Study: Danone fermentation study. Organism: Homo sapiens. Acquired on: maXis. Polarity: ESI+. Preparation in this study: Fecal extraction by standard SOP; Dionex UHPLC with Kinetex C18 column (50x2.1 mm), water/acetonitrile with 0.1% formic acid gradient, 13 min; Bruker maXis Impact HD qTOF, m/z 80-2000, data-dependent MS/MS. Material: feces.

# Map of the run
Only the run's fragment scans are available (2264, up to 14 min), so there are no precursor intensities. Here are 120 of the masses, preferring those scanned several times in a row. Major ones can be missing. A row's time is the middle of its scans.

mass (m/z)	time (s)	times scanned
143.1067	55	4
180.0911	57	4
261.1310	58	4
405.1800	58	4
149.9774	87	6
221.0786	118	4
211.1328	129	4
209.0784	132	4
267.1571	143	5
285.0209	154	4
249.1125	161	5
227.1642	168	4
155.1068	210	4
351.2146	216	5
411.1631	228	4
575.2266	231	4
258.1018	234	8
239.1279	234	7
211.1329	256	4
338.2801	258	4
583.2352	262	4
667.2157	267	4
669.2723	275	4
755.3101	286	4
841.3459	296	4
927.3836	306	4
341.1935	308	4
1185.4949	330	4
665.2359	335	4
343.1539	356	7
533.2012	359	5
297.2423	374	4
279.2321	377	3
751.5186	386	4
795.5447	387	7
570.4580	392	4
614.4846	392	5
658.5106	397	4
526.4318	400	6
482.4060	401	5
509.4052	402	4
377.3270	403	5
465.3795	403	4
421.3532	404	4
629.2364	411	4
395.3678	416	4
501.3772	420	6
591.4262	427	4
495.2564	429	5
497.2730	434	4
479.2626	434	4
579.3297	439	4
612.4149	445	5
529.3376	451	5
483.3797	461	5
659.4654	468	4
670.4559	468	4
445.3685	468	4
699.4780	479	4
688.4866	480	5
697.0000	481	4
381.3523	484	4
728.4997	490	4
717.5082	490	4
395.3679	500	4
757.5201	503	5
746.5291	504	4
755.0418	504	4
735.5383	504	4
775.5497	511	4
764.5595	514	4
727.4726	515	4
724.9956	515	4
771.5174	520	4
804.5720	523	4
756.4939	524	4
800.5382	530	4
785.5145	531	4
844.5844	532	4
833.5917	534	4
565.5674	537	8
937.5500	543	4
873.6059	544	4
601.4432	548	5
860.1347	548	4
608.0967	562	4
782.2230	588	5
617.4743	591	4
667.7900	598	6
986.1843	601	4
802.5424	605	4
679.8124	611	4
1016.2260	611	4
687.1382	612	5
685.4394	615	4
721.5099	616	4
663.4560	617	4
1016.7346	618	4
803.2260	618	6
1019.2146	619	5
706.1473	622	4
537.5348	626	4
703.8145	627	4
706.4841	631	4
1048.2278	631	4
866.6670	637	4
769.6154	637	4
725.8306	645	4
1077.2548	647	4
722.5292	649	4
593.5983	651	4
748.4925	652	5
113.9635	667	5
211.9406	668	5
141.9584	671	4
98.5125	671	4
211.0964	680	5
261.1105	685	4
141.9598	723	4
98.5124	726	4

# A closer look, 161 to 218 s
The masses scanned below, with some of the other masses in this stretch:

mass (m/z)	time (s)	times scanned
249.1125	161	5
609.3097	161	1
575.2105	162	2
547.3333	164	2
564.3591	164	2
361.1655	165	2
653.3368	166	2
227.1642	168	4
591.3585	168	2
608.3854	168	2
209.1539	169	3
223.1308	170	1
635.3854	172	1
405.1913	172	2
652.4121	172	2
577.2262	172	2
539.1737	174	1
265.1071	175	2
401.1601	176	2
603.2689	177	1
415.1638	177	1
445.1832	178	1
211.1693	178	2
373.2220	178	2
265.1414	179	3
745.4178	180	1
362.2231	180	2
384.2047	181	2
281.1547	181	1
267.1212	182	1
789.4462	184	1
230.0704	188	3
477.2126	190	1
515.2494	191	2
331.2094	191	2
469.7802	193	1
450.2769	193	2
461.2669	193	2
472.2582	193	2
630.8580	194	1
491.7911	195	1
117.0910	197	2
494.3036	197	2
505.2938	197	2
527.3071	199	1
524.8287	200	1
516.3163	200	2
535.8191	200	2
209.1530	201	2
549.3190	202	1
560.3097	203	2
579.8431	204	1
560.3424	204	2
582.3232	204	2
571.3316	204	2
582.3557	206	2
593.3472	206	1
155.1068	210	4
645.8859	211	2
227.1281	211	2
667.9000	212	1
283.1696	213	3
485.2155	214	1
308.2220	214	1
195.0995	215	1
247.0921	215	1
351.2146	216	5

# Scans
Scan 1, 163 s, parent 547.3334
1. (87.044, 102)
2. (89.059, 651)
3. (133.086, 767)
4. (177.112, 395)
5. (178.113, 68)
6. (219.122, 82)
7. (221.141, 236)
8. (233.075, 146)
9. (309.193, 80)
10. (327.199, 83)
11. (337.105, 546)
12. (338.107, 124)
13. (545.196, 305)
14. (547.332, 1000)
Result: [M+H]+ of C24H50O13; best candidate, uncertain: dodecaethylene glycol, OCCOCCOCCOCCOCCOCCOCCOCCOCCOCCOCCOCCO. Confidence 0.58. Likely class: Organooxygen compounds.
Candidates for C24H50O13 [M+H]+, with the chance of each: dodecaethylene glycol, OCCOCCOCCOCCOCCOCCOCCOCCOCCOCCOCCOCCO 0.58 | other 0.42
Assigned peaks: 87.044: C4H7O2+ | 89.059: C4H9O2+ | 133.086: C6H13O3+ | 177.112: C8H17O4+ | 219.122: C10H19O5+ | 547.332: precursor

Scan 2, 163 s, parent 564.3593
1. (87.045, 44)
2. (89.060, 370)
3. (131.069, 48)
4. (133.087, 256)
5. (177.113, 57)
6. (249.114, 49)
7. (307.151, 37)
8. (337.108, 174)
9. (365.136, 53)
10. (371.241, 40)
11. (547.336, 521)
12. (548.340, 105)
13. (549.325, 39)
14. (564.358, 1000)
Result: Elutes with scan 1, and together they fit one molecule, C24H50O13, as [M+H]+ there and [M+NH4]+ here. So this ion is probably C24H54NO13+.

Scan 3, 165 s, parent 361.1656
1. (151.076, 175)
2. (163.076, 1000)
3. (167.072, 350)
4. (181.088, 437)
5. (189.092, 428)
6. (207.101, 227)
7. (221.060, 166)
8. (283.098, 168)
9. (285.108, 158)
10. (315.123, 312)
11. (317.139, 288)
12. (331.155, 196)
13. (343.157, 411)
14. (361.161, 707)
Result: Mass differences fit CH2O to 331.155, C2H6O to 315.123. No confident formula. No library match.

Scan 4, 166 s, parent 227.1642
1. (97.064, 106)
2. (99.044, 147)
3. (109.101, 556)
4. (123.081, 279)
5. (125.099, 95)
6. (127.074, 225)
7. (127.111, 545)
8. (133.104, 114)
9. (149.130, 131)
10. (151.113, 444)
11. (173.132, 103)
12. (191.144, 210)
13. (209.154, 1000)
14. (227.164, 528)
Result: Likely formula C13H22O3 ([M+H]+, ion C13H23O3+). Confidence 0.87.
Candidates for C13H22O3 [M+H]+, with the chance of each: 6,6-dimethyl-2,5,10-undecanetrione, CC(=O)CCCC(C)(C)C(=O)CCC(C)=O 0.19 | other 0.81
Assigned peaks: 97.064: C6H9O+ | 99.044: C5H7O2+ | 109.101: C8H13+ | 127.111: C8H15O+ | 173.132: C13H17+ loss of 3 H2O | 209.154: C13H21O2+ loss of H2O | 227.164: precursor

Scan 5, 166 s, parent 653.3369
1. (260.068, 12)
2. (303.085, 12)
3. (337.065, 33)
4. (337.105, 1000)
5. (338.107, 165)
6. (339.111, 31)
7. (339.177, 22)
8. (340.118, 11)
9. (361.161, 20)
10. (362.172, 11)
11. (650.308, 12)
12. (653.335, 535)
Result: Best ion formula, uncertain: C28H54NaO15+. This ion alone may not settle the call. Confidence 0.75.

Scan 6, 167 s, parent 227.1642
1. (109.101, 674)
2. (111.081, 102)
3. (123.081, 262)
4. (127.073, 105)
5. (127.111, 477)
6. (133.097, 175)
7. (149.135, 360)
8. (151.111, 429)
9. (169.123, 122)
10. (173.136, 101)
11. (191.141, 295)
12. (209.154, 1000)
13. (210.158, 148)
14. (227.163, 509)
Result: Likely formula C13H22O3 ([M+H]+, ion C13H23O3+). Confidence 0.88.
Candidates for C13H22O3 [M+H]+, with the chance of each: 6,6-dimethyl-2,5,10-undecanetrione, CC(=O)CCCC(C)(C)C(=O)CCC(C)=O 0.19 | other 0.81
Assigned peaks: 109.101: C8H13+ | 111.081: C7H11O+ | 123.081: C8H11O+ | 127.111: C8H15O+ | 169.123: C10H17O2+ loss of C3H6O | 209.154: C13H21O2+ loss of H2O | 227.163: precursor

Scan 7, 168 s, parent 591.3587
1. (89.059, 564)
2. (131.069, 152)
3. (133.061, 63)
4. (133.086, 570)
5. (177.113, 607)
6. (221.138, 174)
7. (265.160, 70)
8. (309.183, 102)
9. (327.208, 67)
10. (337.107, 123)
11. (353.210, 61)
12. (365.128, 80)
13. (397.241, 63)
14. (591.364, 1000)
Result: By mass alone: 133.086 C6H13O3+, 89.059 C4H9O2+. Commonly read as 133.086 (polyethylene glycol unit), 89.059 (polyethylene glycol unit), though other structures fit. No confident formula. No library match.

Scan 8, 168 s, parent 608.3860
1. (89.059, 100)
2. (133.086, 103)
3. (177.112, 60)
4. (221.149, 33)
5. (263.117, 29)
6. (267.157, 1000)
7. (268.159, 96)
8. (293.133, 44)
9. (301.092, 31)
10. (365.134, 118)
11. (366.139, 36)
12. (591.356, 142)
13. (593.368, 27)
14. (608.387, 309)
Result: Best ion formula, uncertain: C26H58NO14+.

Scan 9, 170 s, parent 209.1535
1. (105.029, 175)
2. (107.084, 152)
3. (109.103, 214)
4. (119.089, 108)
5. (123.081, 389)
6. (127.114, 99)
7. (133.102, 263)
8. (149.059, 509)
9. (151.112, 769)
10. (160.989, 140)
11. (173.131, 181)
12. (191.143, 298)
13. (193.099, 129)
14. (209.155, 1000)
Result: Appears at about the same time as scan 4, and the two masses fit one molecule, C13H22O3, as [M+H]+ there and [M+H-H2O]+ here. That would make the ion C13H21O2+.

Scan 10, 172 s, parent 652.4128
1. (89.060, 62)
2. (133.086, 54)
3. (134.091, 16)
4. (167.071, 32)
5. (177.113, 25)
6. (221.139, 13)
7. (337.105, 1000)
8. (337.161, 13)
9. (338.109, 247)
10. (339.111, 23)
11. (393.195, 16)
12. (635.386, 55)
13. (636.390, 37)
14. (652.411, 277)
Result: Best ion formula, uncertain: C28H62NO15+.

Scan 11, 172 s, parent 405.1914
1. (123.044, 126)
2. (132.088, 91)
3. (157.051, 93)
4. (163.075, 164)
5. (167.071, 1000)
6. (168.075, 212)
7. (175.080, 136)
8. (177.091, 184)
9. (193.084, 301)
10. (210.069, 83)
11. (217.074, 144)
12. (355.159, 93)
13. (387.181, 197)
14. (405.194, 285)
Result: Ion formula C22H29O7+; adduct and structure open.

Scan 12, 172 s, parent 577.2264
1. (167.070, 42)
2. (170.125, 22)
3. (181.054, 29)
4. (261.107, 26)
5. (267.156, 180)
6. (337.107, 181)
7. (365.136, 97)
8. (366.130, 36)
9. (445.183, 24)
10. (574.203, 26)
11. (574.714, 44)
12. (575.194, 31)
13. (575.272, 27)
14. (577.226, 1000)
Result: Best ion formula, uncertain: C27H38NaO12+. A better scan would help confirm this. Confidence 0.82.
Assigned peaks: 167.070: C9H11O3+ | 267.156: C13H24NaO4+ | 365.136: C20H22NaO5+ | 366.130: C18H22O8+• | 445.183: C22H30NaO8+ | 577.226: precursor

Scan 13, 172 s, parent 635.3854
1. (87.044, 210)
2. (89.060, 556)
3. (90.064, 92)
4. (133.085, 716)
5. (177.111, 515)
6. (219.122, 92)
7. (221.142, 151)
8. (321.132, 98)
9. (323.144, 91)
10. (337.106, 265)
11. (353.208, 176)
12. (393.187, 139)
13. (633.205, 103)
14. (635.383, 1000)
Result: [M+H]+ of C28H58O15, probably HO-PEG14-OH, OCCOCCOCCOCCOCCOCCOCCOCCOCCOCCOCCOCCOCCOCCO. Confidence 0.83.
Candidates for C28H58O15 [M+H]+, with the chance of each: HO-PEG14-OH, OCCOCCOCCOCCOCCOCCOCCOCCOCCOCCOCCOCCOCCOCCO 0.83 | other 0.17
Assigned peaks: 87.044: C4H7O2+ | 89.060: C4H9O2+ (piece *CCOCCO) | 133.085: C6H13O3+ (piece *CCOCCOCCO) | 177.111: C8H17O4+ (piece *CCOCCOCCOCCO) | 219.122: C10H19O5+ | 321.132: C17H21O6+ | 635.383: precursor

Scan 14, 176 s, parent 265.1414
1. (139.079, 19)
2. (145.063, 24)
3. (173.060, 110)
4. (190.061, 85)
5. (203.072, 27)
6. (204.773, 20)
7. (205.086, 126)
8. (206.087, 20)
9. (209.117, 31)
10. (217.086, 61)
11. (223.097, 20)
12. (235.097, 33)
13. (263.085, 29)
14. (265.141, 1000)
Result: Best ion formula, uncertain: C13H22NaO4+. A better scan would help confirm this.

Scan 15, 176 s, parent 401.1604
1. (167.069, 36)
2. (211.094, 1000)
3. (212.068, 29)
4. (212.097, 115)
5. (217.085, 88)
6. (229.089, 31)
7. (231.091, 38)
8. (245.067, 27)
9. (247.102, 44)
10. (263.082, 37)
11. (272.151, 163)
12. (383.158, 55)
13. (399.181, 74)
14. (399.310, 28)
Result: Ion formula C22H25O7+; adduct and structure open. A better scan would help confirm this. Much of the strong signal is not assigned to this ion.

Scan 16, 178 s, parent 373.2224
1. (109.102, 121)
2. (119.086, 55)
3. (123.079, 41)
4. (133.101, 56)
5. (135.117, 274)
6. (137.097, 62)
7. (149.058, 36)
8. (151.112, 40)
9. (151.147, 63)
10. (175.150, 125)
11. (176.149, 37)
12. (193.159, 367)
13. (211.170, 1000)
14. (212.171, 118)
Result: [M+H]+ of C19H32O7; a weak lead is CC1=C(CCC(C)OC2OC(CO)C(O)C(O)C2O)C(C)(C)CC(=O)C1 or something close to it. Confidence 0.56.
Assigned peaks: 109.102: C8H13+ | 119.086: C9H11+ | 123.079: C8H11O+ | 133.101: C10H13+ | 135.117: C10H15+ | 137.097: C9H13O+ | 193.159: C13H21O+ | 211.170: C13H23O2+

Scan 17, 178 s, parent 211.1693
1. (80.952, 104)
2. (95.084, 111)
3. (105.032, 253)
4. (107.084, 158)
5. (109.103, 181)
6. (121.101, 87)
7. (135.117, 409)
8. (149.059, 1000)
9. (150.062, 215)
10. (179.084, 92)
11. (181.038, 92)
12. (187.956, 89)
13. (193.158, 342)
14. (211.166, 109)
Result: Best ion formula, uncertain: C13H23O2+. May be an in-source fragment.

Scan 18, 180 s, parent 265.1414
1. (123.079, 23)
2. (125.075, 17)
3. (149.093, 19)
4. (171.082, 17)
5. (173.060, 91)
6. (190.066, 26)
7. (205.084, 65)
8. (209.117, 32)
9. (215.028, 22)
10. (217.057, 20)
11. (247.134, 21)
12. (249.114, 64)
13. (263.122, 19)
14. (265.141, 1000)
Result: Best ion formula, uncertain: C13H22NaO4+. A better scan would help confirm this.

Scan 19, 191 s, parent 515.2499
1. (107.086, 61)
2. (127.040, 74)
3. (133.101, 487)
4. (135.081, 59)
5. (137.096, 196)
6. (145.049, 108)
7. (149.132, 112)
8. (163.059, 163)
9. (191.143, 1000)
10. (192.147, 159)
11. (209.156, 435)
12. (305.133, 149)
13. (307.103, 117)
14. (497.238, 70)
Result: Likely formula C25H38O11 ([M+H]+, ion C25H39O11+). Confidence 0.84.
Candidates for C25H38O11 [M+H]+, with the chance of each: CC1=CC(=O)CC(C)(C)C1C=CC(C)OC1OC(CO)C(O)C(OC(=O)CC(C)(O)CC(=O)O)C1O (in silico) 0.09 | CC1=CC(=O)CC(C)(C)C1C=CC(C)OC1OC(COC(=O)CC(C)(O)CC(=O)O)C(O)C(O)C1O (in silico) 0.09 | other 0.82
Assigned peaks: 107.086: C8H11+ | 133.101: C10H13+ | 137.096: C9H13O+ | 145.049: C6H9O4+ | 149.132: C11H17+ | 163.059: C6H11O5+ | 191.143: C13H19O+ | 307.103: C12H19O9+ | 497.238: C25H37O10+ loss of H2O

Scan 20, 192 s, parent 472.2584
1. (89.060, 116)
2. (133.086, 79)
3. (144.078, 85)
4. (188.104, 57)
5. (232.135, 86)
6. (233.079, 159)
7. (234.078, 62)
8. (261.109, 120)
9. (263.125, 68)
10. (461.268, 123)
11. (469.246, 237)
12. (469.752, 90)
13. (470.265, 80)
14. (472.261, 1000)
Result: By mass alone: 133.086 C6H13O3+, 89.060 C4H9O2+. Commonly read as 133.086 (polyethylene glycol unit), 89.060 (polyethylene glycol unit), though other structures fit. No confident formula. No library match.

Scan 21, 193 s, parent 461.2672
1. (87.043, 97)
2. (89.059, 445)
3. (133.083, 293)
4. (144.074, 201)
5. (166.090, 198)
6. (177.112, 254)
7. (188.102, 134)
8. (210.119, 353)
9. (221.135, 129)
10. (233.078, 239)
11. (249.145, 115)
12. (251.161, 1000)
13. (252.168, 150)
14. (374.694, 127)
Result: Best ion formula, uncertain: C25H37N2O6+. A better scan would help confirm this. Confidence 0.68.
Assigned peaks: 87.043: C4H7O2+ | 249.145: C10H21N2O5+ | 251.161: C10H23N2O5+

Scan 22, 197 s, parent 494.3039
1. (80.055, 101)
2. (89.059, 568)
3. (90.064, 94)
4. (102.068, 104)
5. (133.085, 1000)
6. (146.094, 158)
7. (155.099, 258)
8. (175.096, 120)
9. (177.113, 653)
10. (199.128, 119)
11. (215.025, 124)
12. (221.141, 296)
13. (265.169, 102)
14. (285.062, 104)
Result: By mass alone: 89.059 C4H9O2+. Commonly read as 89.059 (polyethylene glycol unit), though other structures fit. No confident formula. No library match.

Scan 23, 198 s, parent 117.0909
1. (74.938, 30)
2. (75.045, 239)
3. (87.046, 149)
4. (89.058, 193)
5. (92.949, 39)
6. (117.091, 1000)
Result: Likely formula C6H12O2 ([M+H]+, ion C6H13O2+).

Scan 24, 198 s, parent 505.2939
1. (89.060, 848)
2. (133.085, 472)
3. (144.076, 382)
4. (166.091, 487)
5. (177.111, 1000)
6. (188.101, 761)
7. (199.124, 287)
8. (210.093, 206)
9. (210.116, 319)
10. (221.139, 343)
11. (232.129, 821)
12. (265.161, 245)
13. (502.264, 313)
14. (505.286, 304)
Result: By mass alone: 144.076 C5H10N3O2+, 89.060 C4H9O2+. Commonly read as 89.060 (polyethylene glycol unit), though other structures fit. No confident formula. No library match.

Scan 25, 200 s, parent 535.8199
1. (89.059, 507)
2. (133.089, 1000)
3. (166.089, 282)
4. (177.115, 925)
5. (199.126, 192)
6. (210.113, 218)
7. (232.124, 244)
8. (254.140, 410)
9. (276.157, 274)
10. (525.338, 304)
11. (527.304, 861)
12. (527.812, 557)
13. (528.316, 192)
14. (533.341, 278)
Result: By mass alone: 89.059 C4H9O2+. Commonly read as 89.059 (polyethylene glycol unit), though other structures fit. No confident formula. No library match.

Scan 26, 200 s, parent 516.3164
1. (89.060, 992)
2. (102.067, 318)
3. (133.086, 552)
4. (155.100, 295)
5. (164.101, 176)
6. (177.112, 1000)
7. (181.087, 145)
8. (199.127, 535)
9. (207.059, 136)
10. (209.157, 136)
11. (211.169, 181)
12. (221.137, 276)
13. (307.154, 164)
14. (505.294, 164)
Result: Best ion formula, uncertain: C26H46NO9+. Confidence 0.83.
Assigned peaks: 89.060: C4H9O2+ | 133.086: C6H13O3+ | 177.112: C8H17O4+ | 181.087: C10H13O3+ | 211.169: C13H23O2+ | 221.137: C10H21O5+

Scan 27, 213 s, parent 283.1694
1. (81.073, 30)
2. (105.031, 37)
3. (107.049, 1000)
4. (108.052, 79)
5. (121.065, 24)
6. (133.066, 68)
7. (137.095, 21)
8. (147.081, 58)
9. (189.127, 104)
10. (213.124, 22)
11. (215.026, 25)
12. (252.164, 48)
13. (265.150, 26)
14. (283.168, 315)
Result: Ion formula C19H23O2+; adduct and structure open. A better scan would help confirm this. Confidence 0.95.
Assigned peaks: 107.049: C7H7O+ | 133.066: C9H9O+ | 147.081: C10H11O+ | 189.127: C13H17O+ loss of C6H6O | 283.168: precursor

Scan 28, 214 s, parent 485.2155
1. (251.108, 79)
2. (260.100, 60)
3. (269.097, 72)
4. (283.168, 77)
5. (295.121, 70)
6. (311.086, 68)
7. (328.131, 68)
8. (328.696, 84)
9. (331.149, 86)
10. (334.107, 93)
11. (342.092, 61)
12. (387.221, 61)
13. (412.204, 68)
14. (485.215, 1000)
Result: Best ion formula, uncertain: C25H34NaO8+. A better scan would help confirm this.

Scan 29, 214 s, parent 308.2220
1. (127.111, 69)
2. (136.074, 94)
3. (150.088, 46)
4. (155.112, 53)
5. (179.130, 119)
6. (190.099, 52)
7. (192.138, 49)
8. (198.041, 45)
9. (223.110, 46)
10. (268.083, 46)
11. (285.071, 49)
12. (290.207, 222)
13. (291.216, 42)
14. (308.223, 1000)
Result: Best ion formula, uncertain: C18H30NO3+.

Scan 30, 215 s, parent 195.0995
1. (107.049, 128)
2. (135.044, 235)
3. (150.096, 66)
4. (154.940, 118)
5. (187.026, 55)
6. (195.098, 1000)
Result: Best ion formula, uncertain: C9H16NaO3+.

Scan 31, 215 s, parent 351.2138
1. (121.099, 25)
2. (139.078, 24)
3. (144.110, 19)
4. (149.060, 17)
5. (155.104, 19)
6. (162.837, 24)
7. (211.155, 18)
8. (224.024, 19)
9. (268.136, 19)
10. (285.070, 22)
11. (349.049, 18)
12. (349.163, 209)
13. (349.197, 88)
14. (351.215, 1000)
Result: Best ion formula, uncertain: C18H32NaO5+. A better scan would help confirm this.

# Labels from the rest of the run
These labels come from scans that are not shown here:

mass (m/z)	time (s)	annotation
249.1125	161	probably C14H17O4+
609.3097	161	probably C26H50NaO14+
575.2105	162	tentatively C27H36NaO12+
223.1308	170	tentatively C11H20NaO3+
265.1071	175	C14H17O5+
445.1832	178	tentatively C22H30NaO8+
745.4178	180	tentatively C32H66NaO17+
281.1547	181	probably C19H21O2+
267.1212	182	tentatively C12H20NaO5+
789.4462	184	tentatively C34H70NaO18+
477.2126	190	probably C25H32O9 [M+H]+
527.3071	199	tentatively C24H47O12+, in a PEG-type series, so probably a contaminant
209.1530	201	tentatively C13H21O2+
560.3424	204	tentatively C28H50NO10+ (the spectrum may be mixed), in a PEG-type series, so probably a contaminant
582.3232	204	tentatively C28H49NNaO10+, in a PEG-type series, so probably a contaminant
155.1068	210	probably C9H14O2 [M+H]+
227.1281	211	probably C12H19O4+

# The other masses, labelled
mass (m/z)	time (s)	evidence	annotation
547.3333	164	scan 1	tentatively dodecaethylene glycol, C24H50O13 [M+H]+, usually a lab contaminant
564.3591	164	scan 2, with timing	probably [M+NH4]+ of the molecule that gives 547.3333 (tentatively dodecaethylene glycol), usually a lab contaminant
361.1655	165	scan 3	no label
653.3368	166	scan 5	tentatively C28H54NaO15+
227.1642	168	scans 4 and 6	probably C13H22O3 [M+H]+
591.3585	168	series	probably a PEG-type polymer or detergent, one of a series 44.026 Da apart in neutral mass
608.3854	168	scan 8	tentatively C26H58NO14+, in a PEG-type series, so probably a contaminant
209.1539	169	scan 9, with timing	probably [M+H-H2O]+ of the molecule that gives 227.1642 (C13H22O3)
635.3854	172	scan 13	likely HO-PEG14-OH, C28H58O15 [M+H]+, usually a lab contaminant
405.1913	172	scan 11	probably C22H29O7+
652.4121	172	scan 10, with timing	probably [M+NH4]+ of the molecule that gives 635.3854 (likely HO-PEG14-OH), usually a lab contaminant
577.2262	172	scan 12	tentatively C27H38NaO12+
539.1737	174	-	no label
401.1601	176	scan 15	probably C22H25O7+ (the spectrum may be mixed)
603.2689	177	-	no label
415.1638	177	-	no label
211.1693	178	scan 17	tentatively C13H23O2+
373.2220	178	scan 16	tentatively CC1=C(CCC(C)OC2OC(CO)C(O)C(O)C2O)C(C)(C)CC(=O)C1 or an isomer, C19H32O7 [M+H]+
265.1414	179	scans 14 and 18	tentatively C13H22NaO4+
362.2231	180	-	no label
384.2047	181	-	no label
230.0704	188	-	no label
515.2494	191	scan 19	probably C25H38O11 [M+H]+
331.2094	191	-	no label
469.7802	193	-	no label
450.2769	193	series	probably a PEG-type polymer or detergent, one of a series 44.026 Da apart in neutral mass
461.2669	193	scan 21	tentatively C25H37N2O6+
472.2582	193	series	probably a PEG-type polymer or detergent, one of a series 44.026 Da apart in neutral mass
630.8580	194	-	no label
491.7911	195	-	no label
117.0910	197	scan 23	probably C6H12O2 [M+H]+
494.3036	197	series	probably a PEG-type polymer or detergent, one of a series 44.026 Da apart in neutral mass
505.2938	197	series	probably a PEG-type polymer or detergent, one of a series 44.026 Da apart in neutral mass
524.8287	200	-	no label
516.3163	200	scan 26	tentatively C26H46NO9+, in a PEG-type series, so probably a contaminant
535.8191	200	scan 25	no label
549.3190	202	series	probably a PEG-type polymer or detergent, one of a series 44.026 Da apart in neutral mass
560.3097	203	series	probably a PEG-type polymer or detergent, one of a series 44.026 Da apart in neutral mass
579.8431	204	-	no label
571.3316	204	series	probably a PEG-type polymer or detergent, one of a series 44.026 Da apart in neutral mass
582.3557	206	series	probably a PEG-type polymer or detergent, one of a series 44.026 Da apart in neutral mass
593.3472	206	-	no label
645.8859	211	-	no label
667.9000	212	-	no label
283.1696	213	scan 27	probably C19H23O2+
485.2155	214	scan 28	tentatively C25H34NaO8+
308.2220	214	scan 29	tentatively C18H30NO3+
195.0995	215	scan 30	tentatively C9H16NaO3+
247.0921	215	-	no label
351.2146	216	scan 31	tentatively C18H32NaO5+

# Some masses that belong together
- At 164 s, 2 masses probably come from one molecule, tentatively dodecaethylene glycol (C24H50O13), usually a lab contaminant: 547.3333 [M+H]+ and 564.3591 [M+NH4]+.
- At 168 s, 2 masses probably come from one molecule, C13H22O3: 227.1642 [M+H]+ and 209.1539 [M+H-H2O]+.
- At 172 s, 2 masses probably come from one molecule, likely HO-PEG14-OH (C28H58O15), usually a lab contaminant: 635.3854 [M+H]+ and 652.4121 [M+NH4]+.